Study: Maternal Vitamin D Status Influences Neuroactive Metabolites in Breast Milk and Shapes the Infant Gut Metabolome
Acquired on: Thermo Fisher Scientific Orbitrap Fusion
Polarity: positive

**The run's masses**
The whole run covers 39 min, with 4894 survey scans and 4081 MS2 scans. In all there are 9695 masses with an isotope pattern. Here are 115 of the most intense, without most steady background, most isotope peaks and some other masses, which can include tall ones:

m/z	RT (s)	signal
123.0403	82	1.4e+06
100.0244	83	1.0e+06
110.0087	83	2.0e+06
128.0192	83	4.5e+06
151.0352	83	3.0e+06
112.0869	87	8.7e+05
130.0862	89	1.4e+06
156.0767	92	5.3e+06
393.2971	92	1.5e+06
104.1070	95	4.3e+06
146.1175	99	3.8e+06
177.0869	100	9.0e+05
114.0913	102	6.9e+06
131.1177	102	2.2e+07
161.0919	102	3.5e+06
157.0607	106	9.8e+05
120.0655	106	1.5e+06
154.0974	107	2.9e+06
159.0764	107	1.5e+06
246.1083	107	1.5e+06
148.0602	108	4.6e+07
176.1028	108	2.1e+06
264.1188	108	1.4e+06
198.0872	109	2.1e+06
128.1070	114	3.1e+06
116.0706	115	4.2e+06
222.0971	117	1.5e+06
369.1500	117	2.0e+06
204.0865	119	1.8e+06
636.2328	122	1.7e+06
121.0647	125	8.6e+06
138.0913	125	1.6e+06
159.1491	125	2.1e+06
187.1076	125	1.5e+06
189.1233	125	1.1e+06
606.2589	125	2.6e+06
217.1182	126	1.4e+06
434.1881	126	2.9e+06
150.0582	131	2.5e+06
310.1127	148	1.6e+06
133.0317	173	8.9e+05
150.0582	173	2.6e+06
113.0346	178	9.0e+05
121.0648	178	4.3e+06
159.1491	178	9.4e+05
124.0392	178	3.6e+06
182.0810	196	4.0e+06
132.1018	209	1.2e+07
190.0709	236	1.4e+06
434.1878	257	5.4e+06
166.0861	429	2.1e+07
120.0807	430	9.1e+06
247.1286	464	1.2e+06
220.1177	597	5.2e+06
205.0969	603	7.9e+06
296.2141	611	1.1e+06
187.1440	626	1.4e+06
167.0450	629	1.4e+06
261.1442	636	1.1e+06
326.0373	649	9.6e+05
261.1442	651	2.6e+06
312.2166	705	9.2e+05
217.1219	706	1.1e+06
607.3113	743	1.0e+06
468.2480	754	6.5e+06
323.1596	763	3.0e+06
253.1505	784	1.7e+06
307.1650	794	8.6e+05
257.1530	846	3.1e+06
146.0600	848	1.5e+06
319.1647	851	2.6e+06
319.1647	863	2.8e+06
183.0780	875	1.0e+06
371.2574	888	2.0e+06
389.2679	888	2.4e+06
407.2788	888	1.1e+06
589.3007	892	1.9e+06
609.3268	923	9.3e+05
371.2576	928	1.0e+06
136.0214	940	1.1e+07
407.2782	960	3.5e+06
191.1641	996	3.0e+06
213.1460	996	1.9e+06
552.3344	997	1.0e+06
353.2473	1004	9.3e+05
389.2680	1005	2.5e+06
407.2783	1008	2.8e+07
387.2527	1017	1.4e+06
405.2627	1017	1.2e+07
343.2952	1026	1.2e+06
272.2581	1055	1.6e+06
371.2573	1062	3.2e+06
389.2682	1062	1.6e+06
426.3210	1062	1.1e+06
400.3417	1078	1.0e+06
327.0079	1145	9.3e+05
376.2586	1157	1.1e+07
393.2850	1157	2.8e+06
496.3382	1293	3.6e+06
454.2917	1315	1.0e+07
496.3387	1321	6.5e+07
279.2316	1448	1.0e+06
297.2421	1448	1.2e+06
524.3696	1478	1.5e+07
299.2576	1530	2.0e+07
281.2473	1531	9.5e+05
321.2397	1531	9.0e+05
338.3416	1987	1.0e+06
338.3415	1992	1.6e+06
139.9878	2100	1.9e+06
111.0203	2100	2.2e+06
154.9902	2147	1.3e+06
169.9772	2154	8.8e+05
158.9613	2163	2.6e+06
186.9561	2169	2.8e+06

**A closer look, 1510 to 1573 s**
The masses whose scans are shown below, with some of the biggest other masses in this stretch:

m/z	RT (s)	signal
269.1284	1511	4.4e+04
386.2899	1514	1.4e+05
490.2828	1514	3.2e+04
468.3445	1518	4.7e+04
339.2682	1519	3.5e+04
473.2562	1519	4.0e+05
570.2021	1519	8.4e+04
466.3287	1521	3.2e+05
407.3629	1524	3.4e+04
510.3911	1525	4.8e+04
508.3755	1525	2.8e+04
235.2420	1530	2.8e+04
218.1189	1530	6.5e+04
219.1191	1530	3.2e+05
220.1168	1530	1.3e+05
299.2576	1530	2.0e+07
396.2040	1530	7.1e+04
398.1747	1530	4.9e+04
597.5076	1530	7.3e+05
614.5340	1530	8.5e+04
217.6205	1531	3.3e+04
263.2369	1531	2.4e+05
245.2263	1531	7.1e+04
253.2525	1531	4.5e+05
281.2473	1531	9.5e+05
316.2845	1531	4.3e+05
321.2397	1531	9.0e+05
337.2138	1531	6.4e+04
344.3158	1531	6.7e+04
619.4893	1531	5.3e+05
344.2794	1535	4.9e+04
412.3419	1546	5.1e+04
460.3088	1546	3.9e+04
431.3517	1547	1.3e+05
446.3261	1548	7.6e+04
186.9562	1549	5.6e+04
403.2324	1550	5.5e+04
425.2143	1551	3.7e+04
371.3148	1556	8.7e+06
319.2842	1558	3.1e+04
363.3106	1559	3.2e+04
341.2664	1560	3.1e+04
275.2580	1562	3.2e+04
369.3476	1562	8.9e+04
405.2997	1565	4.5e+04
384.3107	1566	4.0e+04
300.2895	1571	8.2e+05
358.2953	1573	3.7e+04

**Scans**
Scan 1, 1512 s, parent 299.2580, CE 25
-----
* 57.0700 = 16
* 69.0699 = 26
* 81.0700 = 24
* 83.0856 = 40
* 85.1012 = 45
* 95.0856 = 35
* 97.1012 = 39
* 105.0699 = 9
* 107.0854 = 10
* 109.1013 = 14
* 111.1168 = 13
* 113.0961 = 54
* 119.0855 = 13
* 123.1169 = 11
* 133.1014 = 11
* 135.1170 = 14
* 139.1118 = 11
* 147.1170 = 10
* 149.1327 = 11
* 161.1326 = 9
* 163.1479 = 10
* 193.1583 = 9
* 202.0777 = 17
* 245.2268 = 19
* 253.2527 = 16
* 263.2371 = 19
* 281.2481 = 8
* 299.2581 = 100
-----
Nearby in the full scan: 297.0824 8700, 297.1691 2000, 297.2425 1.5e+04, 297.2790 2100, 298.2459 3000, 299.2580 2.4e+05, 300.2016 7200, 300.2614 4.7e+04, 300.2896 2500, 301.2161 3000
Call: Composition C18H35O3+; not identified further. Confidence 1.00.
Peaks: 57.0700 C4H9+ | 69.0699 C5H9+ | 81.0700 C6H9+ | 83.0856 C6H11+ | 85.1012 C6H13+ | 95.0856 C7H11+ | 97.1012 C7H13+ | 105.0699 C8H9+ | 107.0854 C8H11+ | 109.1013 C8H13+ | 111.1168 C8H15+ | 113.0961 C7H13O+ | 119.0855 C9H11+ | 123.1169 C9H15+ | 133.1014 C10H13+ | 135.1170 C10H15+ | 139.1118 C9H15O+ | 147.1170 C11H15+ | 149.1327 C11H17+ | 161.1326 C12H17+ | 163.1479 C12H19+ | 245.2268 C18H29+ (loss of 3 H2O) | 253.2527 C17H33O+ (loss of CH2O2) | 263.2371 C18H31O+ (loss of 2 H2O) | 281.2481 C18H33O2+ (loss of H2O) | 299.2581 precursor

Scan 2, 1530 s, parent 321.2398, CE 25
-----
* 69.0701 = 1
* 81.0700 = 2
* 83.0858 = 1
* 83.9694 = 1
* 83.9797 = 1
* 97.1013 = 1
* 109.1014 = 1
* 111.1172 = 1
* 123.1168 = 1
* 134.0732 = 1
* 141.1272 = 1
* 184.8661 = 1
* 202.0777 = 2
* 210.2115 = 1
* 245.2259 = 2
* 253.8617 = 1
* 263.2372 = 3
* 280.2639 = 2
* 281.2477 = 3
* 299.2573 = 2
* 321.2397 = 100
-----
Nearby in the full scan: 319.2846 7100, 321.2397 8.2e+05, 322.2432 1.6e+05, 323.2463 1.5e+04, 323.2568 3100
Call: This mass peaks at the same time as that of scan 1, and the two masses fit one molecule, C18H34O3, as [M+H]+ there and [M+Na]+ here. The ion is then C18H34NaO3+.
Peaks: 69.0701 C5H9+ | 81.0700 C6H9+ | 83.0858 C6H11+ | 97.1013 C7H13+ | 109.1014 C8H13+ | 111.1172 C8H15+ | 123.1168 C9H15+ | 141.1272 C9H17O+ | 245.2259 C18H29+ | 263.2372 C18H31O+ | 281.2477 C18H33O2+ (loss of HNaO) | 321.2397 precursor

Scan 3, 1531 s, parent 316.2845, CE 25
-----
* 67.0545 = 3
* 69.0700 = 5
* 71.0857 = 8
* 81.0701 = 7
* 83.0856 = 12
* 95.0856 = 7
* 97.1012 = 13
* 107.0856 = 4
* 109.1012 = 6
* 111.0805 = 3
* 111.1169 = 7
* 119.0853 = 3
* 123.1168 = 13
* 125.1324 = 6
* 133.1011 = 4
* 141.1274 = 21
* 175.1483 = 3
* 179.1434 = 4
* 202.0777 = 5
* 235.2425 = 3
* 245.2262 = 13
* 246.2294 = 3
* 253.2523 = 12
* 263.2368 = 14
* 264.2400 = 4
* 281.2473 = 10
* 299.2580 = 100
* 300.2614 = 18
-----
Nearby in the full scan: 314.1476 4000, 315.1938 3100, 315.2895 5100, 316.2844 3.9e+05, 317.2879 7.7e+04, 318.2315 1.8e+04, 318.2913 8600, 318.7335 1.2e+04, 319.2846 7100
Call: This mass peaks at the same time as that of scan 1, and together they fit one molecule, C18H34O3, as [M+H]+ there and [M+NH4]+ here. So this ion is probably C18H38NO3+.
Peaks: 69.0700 C5H9+ | 71.0857 C5H11+ | 81.0701 C6H9+ | 83.0856 C6H11+ | 95.0856 C7H11+ | 97.1012 C7H13+ | 109.1012 C8H13+ | 111.1169 C8H15+ | 123.1168 C9H15+ | 125.1324 C9H17+ | 133.1011 C10H13+ | 141.1274 C9H17O+ | 245.2262 C18H29+ | 253.2523 C17H33O+ (loss of CH5NO2) | 263.2368 C18H31O+ (loss of 2 H2O + NH3) | 281.2473 C18H33O2+ (loss of H2O + NH3) | 299.2580 C18H35O3+ (loss of NH3)

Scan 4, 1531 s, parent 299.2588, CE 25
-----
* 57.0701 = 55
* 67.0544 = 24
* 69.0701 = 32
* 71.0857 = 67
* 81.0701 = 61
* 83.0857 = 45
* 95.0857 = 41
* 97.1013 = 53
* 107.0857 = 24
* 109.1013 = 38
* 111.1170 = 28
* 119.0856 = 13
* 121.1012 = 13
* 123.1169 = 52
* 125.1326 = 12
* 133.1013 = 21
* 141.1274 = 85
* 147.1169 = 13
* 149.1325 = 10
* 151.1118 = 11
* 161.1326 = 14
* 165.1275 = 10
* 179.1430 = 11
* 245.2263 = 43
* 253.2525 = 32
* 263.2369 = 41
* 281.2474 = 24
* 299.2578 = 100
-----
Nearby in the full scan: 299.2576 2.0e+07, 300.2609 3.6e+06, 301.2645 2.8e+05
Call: Composition C18H35O3+; not identified further. Confidence 1.00. Likely class: Fatty Acyls.
Peaks: 57.0701 C4H9+ | 67.0544 C5H7+ | 69.0701 C5H9+ | 71.0857 C5H11+ | 81.0701 C6H9+ | 83.0857 C6H11+ | 95.0857 C7H11+ | 97.1013 C7H13+ | 107.0857 C8H11+ | 109.1013 C8H13+ | 111.1170 C8H15+ | 119.0856 C9H11+ | 121.1012 C9H13+ | 123.1169 C9H15+ | 125.1326 C9H17+ | 133.1013 C10H13+ | 141.1274 C9H17O+ | 147.1169 C11H15+ | 149.1325 C11H17+ | 151.1118 C10H15O+ | 161.1326 C12H17+ | 245.2263 C18H29+ (loss of 3 H2O) | 253.2525 C17H33O+ (loss of CH2O2) | 263.2369 C18H31O+ (loss of 2 H2O) | 281.2474 C18H33O2+ (loss of H2O) | 299.2578 precursor

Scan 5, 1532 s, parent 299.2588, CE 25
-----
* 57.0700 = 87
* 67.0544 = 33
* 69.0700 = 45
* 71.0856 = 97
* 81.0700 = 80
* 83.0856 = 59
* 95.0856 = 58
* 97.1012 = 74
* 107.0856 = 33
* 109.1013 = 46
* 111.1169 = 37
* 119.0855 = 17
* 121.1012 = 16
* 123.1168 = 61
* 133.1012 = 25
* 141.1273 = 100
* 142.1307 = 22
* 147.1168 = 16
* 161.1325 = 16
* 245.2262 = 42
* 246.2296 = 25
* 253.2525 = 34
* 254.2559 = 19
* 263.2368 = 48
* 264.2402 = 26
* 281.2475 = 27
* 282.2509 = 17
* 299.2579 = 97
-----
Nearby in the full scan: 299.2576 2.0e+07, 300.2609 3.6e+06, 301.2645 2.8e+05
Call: Composition C18H35O3+; not identified further. Confidence 1.00. Likely class: Fatty Acyls.
Peaks: 57.0700 C4H9+ | 67.0544 C5H7+ | 69.0700 C5H9+ | 71.0856 C5H11+ | 81.0700 C6H9+ | 83.0856 C6H11+ | 95.0856 C7H11+ | 97.1012 C7H13+ | 107.0856 C8H11+ | 109.1013 C8H13+ | 111.1169 C8H15+ | 119.0855 C9H11+ | 121.1012 C9H13+ | 123.1168 C9H15+ | 133.1012 C10H13+ | 141.1273 C9H17O+ | 147.1168 C11H15+ | 161.1325 C12H17+ | 245.2262 C18H29+ (loss of 3 H2O) | 253.2525 C17H33O+ (loss of CH2O2) | 263.2368 C18H31O+ (loss of 2 H2O) | 281.2475 C18H33O2+ (loss of H2O) | 299.2579 precursor

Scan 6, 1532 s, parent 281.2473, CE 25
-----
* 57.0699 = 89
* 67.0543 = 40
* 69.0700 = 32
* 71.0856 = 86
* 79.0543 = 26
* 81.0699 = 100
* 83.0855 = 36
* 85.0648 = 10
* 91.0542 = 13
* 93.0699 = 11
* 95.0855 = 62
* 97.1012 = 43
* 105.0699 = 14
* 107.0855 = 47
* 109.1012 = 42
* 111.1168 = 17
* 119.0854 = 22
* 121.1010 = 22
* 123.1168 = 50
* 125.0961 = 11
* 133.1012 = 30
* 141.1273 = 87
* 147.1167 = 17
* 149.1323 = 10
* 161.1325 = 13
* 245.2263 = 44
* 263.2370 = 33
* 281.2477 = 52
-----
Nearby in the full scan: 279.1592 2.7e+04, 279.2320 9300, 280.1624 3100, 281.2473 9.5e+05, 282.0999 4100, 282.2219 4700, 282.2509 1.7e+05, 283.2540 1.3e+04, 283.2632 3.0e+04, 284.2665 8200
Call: This mass peaks at the same time as that of scan 1, and the two masses fit one molecule, C18H34O3, as [M+H]+ there and [M+H-H2O]+ here. That would make the ion C18H33O2+.
Peaks: 57.0699 C4H9+ | 67.0543 C5H7+ | 69.0700 C5H9+ | 71.0856 C5H11+ | 79.0543 C6H7+ | 81.0699 C6H9+ | 83.0855 C6H11+ | 85.0648 C5H9O+ | 91.0542 C7H7+ | 93.0699 C7H9+ | 95.0855 C7H11+ | 97.1012 C7H13+ | 105.0699 C8H9+ | 107.0855 C8H11+ | 109.1012 C8H13+ | 111.1168 C8H15+ | 119.0854 C9H11+ | 121.1010 C9H13+ | 123.1168 C9H15+ | 125.0961 C8H13O+ | 133.1012 C10H13+ | 141.1273 C9H17O+ | 147.1167 C11H15+ | 149.1323 C11H17+ | 245.2263 C18H29+ (loss of 2 H2O) | 263.2370 C18H31O+ (loss of H2O) | 281.2477 precursor

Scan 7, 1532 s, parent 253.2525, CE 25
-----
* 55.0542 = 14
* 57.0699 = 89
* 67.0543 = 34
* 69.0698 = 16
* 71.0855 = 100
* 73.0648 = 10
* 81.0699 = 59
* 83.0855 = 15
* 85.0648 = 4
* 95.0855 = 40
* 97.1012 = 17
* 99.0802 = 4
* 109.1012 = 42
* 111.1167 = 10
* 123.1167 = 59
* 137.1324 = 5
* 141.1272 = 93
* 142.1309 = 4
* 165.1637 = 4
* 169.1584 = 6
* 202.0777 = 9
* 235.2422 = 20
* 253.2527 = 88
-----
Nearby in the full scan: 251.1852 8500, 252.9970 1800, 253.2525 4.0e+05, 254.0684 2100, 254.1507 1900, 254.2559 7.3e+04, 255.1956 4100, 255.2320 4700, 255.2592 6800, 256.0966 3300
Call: This mass peaks at the same time as that of scan 1, whose fragments include this mass, so it may be a piece formed before the scan. Going by this scan only: Composition C17H33O+; not identified further. Confidence 1.00.
Peaks: 55.0542 C4H7+ | 57.0699 C4H9+ | 67.0543 C5H7+ | 69.0698 C5H9+ | 71.0855 C5H11+ | 73.0648 C4H9O+ | 81.0699 C6H9+ | 83.0855 C6H11+ | 95.0855 C7H11+ | 97.1012 C7H13+ | 109.1012 C8H13+ | 111.1167 C8H15+ | 123.1167 C9H15+ | 137.1324 C10H17+ | 141.1272 C9H17O+ | 169.1584 C11H21O+ (loss of C6H12) | 235.2422 C17H31+ (loss of H2O) | 253.2527 precursor

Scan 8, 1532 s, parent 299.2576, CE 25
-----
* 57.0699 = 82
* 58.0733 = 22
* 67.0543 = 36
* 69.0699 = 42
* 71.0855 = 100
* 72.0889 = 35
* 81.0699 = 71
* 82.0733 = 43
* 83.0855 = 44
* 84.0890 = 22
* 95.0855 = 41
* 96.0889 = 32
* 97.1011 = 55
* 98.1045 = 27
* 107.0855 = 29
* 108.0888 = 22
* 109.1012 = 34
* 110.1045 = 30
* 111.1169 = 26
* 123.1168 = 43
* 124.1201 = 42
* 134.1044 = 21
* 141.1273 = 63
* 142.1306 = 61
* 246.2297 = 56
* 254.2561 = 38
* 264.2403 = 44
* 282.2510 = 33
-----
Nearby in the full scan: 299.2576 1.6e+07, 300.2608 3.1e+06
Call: Composition C18H35O3+; not identified further. Confidence 0.98.
Possible structures (probability): 10-Oxooctadecanoic acid, CCCCCCCCC(=O)CCCCCCCCC(=O)O as [M+H]+ 0.11 | FA 18:1+1O, CCCCCCCCC1OC1CCCCCCCC(=O)O as [M+H]+ 0.06 | 9,10-Dihydroxystearic acid, CCCCCCCCC(O)C(O)CCCCCCCC(=O)O as [M+H-H2O]+ 0.05 | not listed 0.78
Peaks: 57.0699 C4H9+ | 67.0543 C5H7+ | 69.0699 C5H9+ | 71.0855 C5H11+ | 81.0699 C6H9+ | 83.0855 C6H11+ | 95.0855 C7H11+ | 97.1011 C7H13+ | 107.0855 C8H11+ | 109.1012 C8H13+ | 111.1169 C8H15+ | 123.1168 C9H15+ | 141.1273 C9H17O+

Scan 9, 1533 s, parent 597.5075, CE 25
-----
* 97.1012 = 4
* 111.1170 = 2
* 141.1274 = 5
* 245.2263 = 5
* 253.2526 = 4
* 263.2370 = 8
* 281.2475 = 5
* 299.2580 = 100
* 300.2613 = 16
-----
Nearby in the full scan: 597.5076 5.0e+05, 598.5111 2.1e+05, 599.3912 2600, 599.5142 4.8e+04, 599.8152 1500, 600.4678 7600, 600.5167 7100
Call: This mass peaks at the same time as that of scan 1, and the two masses fit one molecule, C18H34O3, as [M+H]+ there and [2M+H]+ here. So this ion is probably C36H69O6+.
Peaks: 141.1274 C9H17O+ | 245.2263 C18H29+ | 253.2526 C17H33O+ | 263.2370 C18H31O+ | 281.2475 C18H33O2+ | 299.2580 C18H35O3+

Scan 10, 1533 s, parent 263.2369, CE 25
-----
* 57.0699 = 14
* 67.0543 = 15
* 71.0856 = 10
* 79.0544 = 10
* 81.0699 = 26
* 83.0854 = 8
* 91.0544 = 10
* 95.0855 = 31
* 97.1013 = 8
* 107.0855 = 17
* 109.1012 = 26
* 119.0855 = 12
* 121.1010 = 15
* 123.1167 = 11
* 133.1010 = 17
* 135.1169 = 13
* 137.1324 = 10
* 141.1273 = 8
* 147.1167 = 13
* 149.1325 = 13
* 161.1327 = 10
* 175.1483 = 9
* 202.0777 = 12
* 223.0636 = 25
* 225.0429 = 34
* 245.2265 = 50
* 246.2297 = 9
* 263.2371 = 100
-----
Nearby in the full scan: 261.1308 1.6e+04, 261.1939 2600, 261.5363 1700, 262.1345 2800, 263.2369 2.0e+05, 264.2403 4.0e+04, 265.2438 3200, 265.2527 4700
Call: This mass peaks at the same time as that of scan 1, and the two masses fit one molecule, C18H34O3, as [M+H]+ there and [M+H-2H2O]+ here. So this ion is probably C18H31O+.
Peaks: 57.0699 C4H9+ | 67.0543 C5H7+ | 71.0856 C5H11+ | 79.0544 C6H7+ | 81.0699 C6H9+ | 83.0854 C6H11+ | 91.0544 C7H7+ | 95.0855 C7H11+ | 97.1013 C7H13+ | 107.0855 C8H11+ | 109.1012 C8H13+ | 119.0855 C9H11+ | 121.1010 C9H13+ | 123.1167 C9H15+ | 133.1010 C10H13+ | 135.1169 C10H15+ | 137.1324 C10H17+ | 141.1273 C9H17O+ | 147.1167 C11H15+ | 149.1325 C11H17+ | 161.1327 C12H17+ | 175.1483 C13H19+ (loss of C5H12O) | 245.2265 C18H29+ (loss of H2O) | 263.2371 precursor

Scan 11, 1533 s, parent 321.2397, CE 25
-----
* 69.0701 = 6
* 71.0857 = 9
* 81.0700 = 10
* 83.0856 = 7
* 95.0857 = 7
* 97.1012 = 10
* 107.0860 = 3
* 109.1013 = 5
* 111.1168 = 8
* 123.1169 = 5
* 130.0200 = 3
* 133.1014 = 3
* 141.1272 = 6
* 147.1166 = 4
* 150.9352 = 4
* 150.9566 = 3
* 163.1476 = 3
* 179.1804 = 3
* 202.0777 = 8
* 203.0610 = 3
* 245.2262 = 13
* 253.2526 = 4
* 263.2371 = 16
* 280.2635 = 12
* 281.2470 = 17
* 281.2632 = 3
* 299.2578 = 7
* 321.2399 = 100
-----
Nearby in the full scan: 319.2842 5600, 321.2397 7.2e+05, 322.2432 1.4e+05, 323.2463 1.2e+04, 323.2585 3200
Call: This mass peaks at the same time as that of scan 1, and together they fit one molecule, C18H34O3, as [M+H]+ there and [M+Na]+ here. That would make the ion C18H34NaO3+.
Peaks: 69.0701 C5H9+ | 71.0857 C5H11+ | 81.0700 C6H9+ | 83.0856 C6H11+ | 95.0857 C7H11+ | 97.1012 C7H13+ | 107.0860 C8H11+ | 109.1013 C8H13+ | 111.1168 C8H15+ | 123.1169 C9H15+ | 133.1014 C10H13+ | 141.1272 C9H17O+ | 147.1166 C11H15+ | 163.1476 C12H19+ | 245.2262 C18H29+ | 253.2526 C17H33O+ (loss of CHNaO2) | 263.2371 C18H31O+ | 281.2470 C18H33O2+ (loss of HNaO) | 321.2399 precursor

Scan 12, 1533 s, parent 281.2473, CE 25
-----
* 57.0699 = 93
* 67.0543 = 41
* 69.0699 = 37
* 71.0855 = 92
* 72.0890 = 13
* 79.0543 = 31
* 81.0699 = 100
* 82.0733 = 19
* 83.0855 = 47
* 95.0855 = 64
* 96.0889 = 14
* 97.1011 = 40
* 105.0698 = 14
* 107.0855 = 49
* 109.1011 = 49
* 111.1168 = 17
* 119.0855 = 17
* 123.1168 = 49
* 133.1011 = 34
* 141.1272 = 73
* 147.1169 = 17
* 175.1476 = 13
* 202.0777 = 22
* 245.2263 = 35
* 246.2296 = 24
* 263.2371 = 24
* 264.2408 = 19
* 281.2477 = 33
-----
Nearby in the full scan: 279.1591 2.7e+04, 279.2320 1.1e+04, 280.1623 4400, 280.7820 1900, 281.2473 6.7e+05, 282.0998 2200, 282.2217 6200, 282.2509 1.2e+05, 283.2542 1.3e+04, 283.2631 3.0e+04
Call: This mass peaks at the same time as that of scan 1, and together they fit one molecule, C18H34O3, as [M+H]+ there and [M+H-H2O]+ here. So this ion is probably C18H33O2+.
Peaks: 57.0699 C4H9+ | 67.0543 C5H7+ | 69.0699 C5H9+ | 71.0855 C5H11+ | 79.0543 C6H7+ | 81.0699 C6H9+ | 83.0855 C6H11+ | 95.0855 C7H11+ | 97.1011 C7H13+ | 105.0698 C8H9+ | 107.0855 C8H11+ | 109.1011 C8H13+ | 111.1168 C8H15+ | 119.0855 C9H11+ | 123.1168 C9H15+ | 133.1011 C10H13+ | 141.1272 C9H17O+ | 147.1169 C11H15+ | 245.2263 C18H29+ (loss of 2 H2O) | 263.2371 C18H31O+ (loss of H2O) | 281.2477 precursor

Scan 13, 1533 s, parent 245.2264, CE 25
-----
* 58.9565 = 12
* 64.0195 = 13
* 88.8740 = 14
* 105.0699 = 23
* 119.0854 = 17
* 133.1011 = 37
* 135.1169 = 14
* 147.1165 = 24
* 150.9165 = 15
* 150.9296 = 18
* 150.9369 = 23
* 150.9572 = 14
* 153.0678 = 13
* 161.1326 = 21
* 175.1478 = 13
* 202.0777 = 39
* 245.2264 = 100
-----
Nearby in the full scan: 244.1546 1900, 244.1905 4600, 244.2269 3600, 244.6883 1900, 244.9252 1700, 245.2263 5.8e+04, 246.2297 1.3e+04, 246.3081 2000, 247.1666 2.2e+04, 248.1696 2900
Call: This mass peaks at the same time as that of scan 1, which has this ion among its fragments, so it may be a piece formed before the scan. Without that clue: Ion formula probably C18H29+.

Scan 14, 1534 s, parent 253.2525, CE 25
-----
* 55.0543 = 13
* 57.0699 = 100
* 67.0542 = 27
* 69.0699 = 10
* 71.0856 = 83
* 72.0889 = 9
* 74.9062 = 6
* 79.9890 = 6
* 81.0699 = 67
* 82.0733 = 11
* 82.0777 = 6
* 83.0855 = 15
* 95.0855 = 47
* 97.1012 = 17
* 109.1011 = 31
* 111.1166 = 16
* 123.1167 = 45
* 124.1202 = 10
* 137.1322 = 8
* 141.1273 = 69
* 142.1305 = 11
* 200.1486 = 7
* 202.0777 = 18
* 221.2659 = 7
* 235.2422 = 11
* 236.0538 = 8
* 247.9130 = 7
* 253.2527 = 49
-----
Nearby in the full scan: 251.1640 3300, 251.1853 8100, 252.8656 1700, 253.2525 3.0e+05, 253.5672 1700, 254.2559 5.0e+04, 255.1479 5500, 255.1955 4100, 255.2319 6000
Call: This mass peaks at the same time as that of scan 1, which has this ion among its fragments, so it may be a piece formed before the scan. Without that clue: Composition C17H33O+; not identified further. Confidence 1.00.
Peaks: 55.0543 C4H7+ | 57.0699 C4H9+ | 67.0542 C5H7+ | 69.0699 C5H9+ | 71.0856 C5H11+ | 81.0699 C6H9+ | 83.0855 C6H11+ | 95.0855 C7H11+ | 97.1012 C7H13+ | 109.1011 C8H13+ | 111.1166 C8H15+ | 123.1167 C9H15+ | 137.1322 C10H17+ | 141.1273 C9H17O+ | 235.2422 C17H31+ (loss of H2O) | 253.2527 precursor

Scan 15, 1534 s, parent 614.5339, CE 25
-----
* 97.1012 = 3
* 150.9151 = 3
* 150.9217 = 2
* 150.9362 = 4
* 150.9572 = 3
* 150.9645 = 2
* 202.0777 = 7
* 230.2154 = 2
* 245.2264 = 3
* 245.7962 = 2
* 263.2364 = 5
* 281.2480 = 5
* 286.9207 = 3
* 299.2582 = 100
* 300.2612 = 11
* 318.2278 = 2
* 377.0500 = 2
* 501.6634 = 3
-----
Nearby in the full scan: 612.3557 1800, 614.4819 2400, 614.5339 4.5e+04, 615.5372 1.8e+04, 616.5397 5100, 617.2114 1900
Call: This mass peaks at the same time as that of scan 1, and together they fit one molecule, C18H34O3, as [M+H]+ there and [2M+NH4]+ here. So this ion is probably C36H72NO6+.
Peaks: 263.2364 C18H31O+ | 281.2480 C18H33O2+ | 299.2582 C18H35O3+

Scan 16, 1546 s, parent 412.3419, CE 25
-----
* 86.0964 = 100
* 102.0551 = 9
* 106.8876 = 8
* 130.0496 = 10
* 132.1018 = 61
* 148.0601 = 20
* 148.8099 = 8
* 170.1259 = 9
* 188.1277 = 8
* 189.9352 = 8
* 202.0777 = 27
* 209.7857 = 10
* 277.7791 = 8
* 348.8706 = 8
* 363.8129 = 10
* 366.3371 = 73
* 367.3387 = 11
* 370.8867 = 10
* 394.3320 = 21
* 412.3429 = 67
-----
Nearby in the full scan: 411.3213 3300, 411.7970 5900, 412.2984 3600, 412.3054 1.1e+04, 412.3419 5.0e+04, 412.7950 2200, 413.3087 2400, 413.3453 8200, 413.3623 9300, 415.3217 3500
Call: Composition C24H46NO4+; not identified further. Confidence 0.97.
Peaks: 86.0964 C5H12N+ | 102.0551 C4H8NO2+ | 130.0496 C5H8NO3+ | 132.1018 C6H14NO2+ | 148.0601 C5H10NO4+ | 188.1277 C9H18NO3+ | 366.3371 C23H44NO2+ (loss of CH2O2) | 394.3320 C24H44NO3+ (loss of H2O) | 412.3429 precursor

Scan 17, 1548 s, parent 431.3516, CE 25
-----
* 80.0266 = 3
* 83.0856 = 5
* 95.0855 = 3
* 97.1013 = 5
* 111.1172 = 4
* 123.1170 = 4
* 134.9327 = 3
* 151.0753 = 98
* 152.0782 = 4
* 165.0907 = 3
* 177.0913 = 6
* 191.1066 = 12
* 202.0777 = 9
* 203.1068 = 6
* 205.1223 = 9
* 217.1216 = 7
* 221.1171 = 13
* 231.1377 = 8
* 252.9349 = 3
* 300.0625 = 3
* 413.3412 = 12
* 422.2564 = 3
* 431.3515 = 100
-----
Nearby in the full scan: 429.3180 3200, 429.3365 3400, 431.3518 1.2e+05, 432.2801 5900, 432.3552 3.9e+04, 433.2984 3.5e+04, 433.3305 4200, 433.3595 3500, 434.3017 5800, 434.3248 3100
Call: Composition C28H47O3+; not identified further. Confidence 1.00.
Peaks: 83.0856 C6H11+ | 97.1013 C7H13+ | 151.0753 C9H11O2+ | 177.0913 C11H13O2+ | 191.1066 C12H15O2+ | 203.1068 C13H15O2+ | 205.1223 C13H17O2+ | 217.1216 C14H17O2+ | 221.1171 C13H17O3+ | 231.1377 C15H19O2+ | 413.3412 C28H45O2+ (loss of H2O) | 431.3515 precursor

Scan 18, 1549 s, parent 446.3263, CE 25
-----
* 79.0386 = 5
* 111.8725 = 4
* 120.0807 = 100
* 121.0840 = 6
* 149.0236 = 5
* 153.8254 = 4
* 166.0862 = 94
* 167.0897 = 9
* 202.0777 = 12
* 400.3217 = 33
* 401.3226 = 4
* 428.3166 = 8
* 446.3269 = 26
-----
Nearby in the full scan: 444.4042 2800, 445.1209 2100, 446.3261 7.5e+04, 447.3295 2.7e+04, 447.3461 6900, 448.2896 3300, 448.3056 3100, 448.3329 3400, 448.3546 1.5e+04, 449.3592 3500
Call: Composition C27H44NO4+; not identified further. Confidence 0.99.
Peaks: 79.0386 C2H7O3+ | 120.0807 C8H10N+ | 149.0236 C8H5O3+ | 166.0862 C9H12NO2+ | 400.3217 C26H42NO2+ (loss of CH2O2) | 428.3166 C27H42NO3+ (loss of H2O) | 446.3269 precursor

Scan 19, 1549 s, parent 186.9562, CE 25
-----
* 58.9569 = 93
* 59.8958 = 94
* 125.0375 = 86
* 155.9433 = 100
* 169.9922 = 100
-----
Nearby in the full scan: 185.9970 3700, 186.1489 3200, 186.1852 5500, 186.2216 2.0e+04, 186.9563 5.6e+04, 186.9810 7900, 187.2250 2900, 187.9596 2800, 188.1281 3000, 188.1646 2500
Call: Reads as inorganic or metal-containing ion. Confidence 0.65.

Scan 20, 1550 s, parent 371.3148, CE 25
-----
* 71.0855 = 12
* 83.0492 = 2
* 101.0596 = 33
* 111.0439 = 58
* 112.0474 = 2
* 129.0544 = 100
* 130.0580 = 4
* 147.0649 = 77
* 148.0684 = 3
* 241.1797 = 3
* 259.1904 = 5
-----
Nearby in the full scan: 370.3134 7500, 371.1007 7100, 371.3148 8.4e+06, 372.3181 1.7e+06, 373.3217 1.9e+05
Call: Neutral formula C22H42O4 ([M+H]+); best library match Di(2-ethylhexyl) adipate, SMILES CCCCC(CC)COC(=O)CCCCC(=O)OCC(CC)CCCC.
Peaks: 71.0855 C5H11+ | 83.0492 C5H7O+ | 101.0596 C5H9O2+ | 111.0439 C6H7O2+ | 129.0544 C6H9O3+ | 147.0649 C6H11O4+ | 241.1797 C14H25O3+ from *C(=O)CCCCC(=O)OCC(CC)CCCC | 259.1904 C14H27O4+ from *OC(=O)CCCCC(=O)OCC(CC)CCCC

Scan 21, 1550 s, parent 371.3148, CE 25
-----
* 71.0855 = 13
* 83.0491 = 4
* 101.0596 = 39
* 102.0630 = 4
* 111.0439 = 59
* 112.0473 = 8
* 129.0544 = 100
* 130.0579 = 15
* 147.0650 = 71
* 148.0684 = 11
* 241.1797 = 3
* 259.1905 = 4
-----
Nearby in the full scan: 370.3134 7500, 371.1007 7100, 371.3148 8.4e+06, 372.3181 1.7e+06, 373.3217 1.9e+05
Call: Di(2-ethylhexyl) adipate, C22H42O4, [M+H]+, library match (level 2). SMILES CCCCC(CC)COC(=O)CCCCC(=O)OCC(CC)CCCC.
Peaks: 71.0855 C5H11+ | 83.0491 C5H7O+ | 101.0596 C5H9O2+ | 111.0439 C6H7O2+ | 129.0544 C6H9O3+ | 147.0650 C6H11O4+ | 241.1797 C14H25O3+ from *C(=O)CCCCC(=O)OCC(CC)CCCC | 259.1905 C14H27O4+ from *OC(=O)CCCCC(=O)OCC(CC)CCCC

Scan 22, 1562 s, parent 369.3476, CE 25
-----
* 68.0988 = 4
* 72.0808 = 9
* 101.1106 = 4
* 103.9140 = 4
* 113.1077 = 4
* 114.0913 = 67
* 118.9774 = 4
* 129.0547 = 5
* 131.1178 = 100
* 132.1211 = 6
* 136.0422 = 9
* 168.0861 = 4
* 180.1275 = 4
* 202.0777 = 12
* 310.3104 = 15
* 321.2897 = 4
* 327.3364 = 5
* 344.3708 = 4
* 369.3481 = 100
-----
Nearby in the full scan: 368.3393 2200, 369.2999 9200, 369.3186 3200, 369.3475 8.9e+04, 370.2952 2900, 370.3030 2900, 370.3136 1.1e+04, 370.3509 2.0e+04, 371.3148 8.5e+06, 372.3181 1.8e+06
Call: Tentatively CCCCCCCCCCCCCCCC(=O)NCCCCNC(C)=O or a related isomer (C22H44N2O2, [M+H]+). The candidate was generated in silico. Confidence 0.77. Likely class: Carboximidic acids and derivatives.
Peaks: 72.0808 C4H10N+ | 114.0913 C6H12NO+ | 131.1178 C6H15N2O+ | 310.3104 C20H40NO+ (loss of C2H5NO) | 327.3364 C20H43N2O+ (loss of C2H2O) | 369.3481 precursor

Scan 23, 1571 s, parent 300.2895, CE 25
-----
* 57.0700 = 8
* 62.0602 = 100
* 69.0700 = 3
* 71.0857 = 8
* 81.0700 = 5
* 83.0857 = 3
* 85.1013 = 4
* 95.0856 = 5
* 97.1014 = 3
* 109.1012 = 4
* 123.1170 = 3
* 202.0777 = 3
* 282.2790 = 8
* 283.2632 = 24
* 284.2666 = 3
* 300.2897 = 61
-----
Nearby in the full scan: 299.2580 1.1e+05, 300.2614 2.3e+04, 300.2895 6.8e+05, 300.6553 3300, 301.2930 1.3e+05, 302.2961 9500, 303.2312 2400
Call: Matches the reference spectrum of Palmitoylethanolamide. Formula C18H37NO2, ion [M+H]+, structure CCCCCCCCCCCCCCCC(=O)NCCO. In shorthand, NAE 16:0. Branching and double-bond position are not determined by this spectrum.
Peaks: 57.0700 C4H9+ | 62.0602 C2H8NO+ | 69.0700 C5H9+ | 71.0857 C5H11+ | 81.0700 C6H9+ | 83.0857 C6H11+ | 85.1013 C6H13+ | 95.0856 C7H11+ | 97.1014 C7H13+ | 109.1012 C8H13+ | 123.1170 C9H15+ | 282.2790 C18H36NO+ (loss of H2O) | 283.2632 C18H35O2+ (loss of NH3) | 300.2897 precursor

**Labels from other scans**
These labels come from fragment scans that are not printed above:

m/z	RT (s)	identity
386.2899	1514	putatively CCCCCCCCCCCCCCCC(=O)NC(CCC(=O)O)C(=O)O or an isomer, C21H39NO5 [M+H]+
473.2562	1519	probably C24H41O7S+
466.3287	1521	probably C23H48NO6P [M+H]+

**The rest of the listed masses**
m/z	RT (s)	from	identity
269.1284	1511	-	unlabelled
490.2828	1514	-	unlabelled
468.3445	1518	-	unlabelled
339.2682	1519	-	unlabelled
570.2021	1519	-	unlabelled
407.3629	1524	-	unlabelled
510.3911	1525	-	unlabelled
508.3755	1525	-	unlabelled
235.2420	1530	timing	probably an in-source fragment of the molecule that gives 253.2525 (C17H33O+)
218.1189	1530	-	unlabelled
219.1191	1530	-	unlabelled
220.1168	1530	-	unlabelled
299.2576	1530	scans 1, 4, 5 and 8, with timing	probably [M+H]+ of the molecule that gives 614.5340 (C18H34O3)
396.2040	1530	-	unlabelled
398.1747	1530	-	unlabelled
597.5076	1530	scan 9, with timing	probably [2M+H]+ of the molecule that gives 614.5340 (C18H34O3)
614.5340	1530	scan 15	probably C18H34O3 [2M+NH4]+
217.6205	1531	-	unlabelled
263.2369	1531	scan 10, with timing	C18H31O+, probably an in-source fragment of the molecule that gives 321.2397 (C18H34O3)
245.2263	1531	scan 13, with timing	C18H29+, probably an in-source fragment of the molecule that gives 321.2397 (C18H34O3)
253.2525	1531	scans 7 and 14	C17H33O+
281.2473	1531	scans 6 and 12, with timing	probably [M+H-H2O]+ of the molecule that gives 321.2397 (C18H34O3)
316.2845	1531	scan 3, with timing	probably [M+NH4]+ of the molecule that gives 614.5340 (C18H34O3)
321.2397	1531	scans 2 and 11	probably C18H34NaO3+, which with 337.2138, 281.2473, 245.2263 and 263.2369 fits [M+Na]+ of C18H34O3
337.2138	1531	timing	probably [M+K]+ of the molecule that gives 321.2397 (C18H34O3)
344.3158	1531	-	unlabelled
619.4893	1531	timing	probably [2M+Na]+ of the molecule that gives 614.5340 (C18H34O3)
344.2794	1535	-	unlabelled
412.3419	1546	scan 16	C24H46NO4+
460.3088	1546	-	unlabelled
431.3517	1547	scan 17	C28H47O3+
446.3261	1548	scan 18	C27H44NO4+
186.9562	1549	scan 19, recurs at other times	probably an inorganic or metal-containing ion (perhaps background, or a peak's tail)
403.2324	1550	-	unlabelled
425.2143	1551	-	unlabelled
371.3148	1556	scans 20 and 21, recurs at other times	putatively Di(2-ethylhexyl) adipate, C22H42O4 [M+H]+, usually a lab contaminant (perhaps background, or a peak's tail)
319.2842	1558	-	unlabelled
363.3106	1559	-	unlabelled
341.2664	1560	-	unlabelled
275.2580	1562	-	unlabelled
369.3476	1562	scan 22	tentatively CCCCCCCCCCCCCCCC(=O)NCCCCNC(C)=O or an isomer, C22H44N2O2 [M+H]+
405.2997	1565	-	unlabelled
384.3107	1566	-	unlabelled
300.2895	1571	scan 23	putatively Palmitoylethanolamide or an isomer, C18H37NO2 [M+H]+
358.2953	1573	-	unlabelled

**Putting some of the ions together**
- At 1530 s, 5 masses probably come from one molecule, C18H34O3: 614.5340 [2M+NH4]+, 299.2576 [M+H]+, 316.2845 [M+NH4]+, 597.5076 [2M+H]+ and 619.4893 [2M+Na]+.
- At 1531 s, 5 masses probably come from one molecule, C18H34O3: 321.2397 [M+Na]+, 337.2138 [M+K]+, 281.2473 [M+H-H2O]+, 245.2263 fragment and 263.2369 fragment.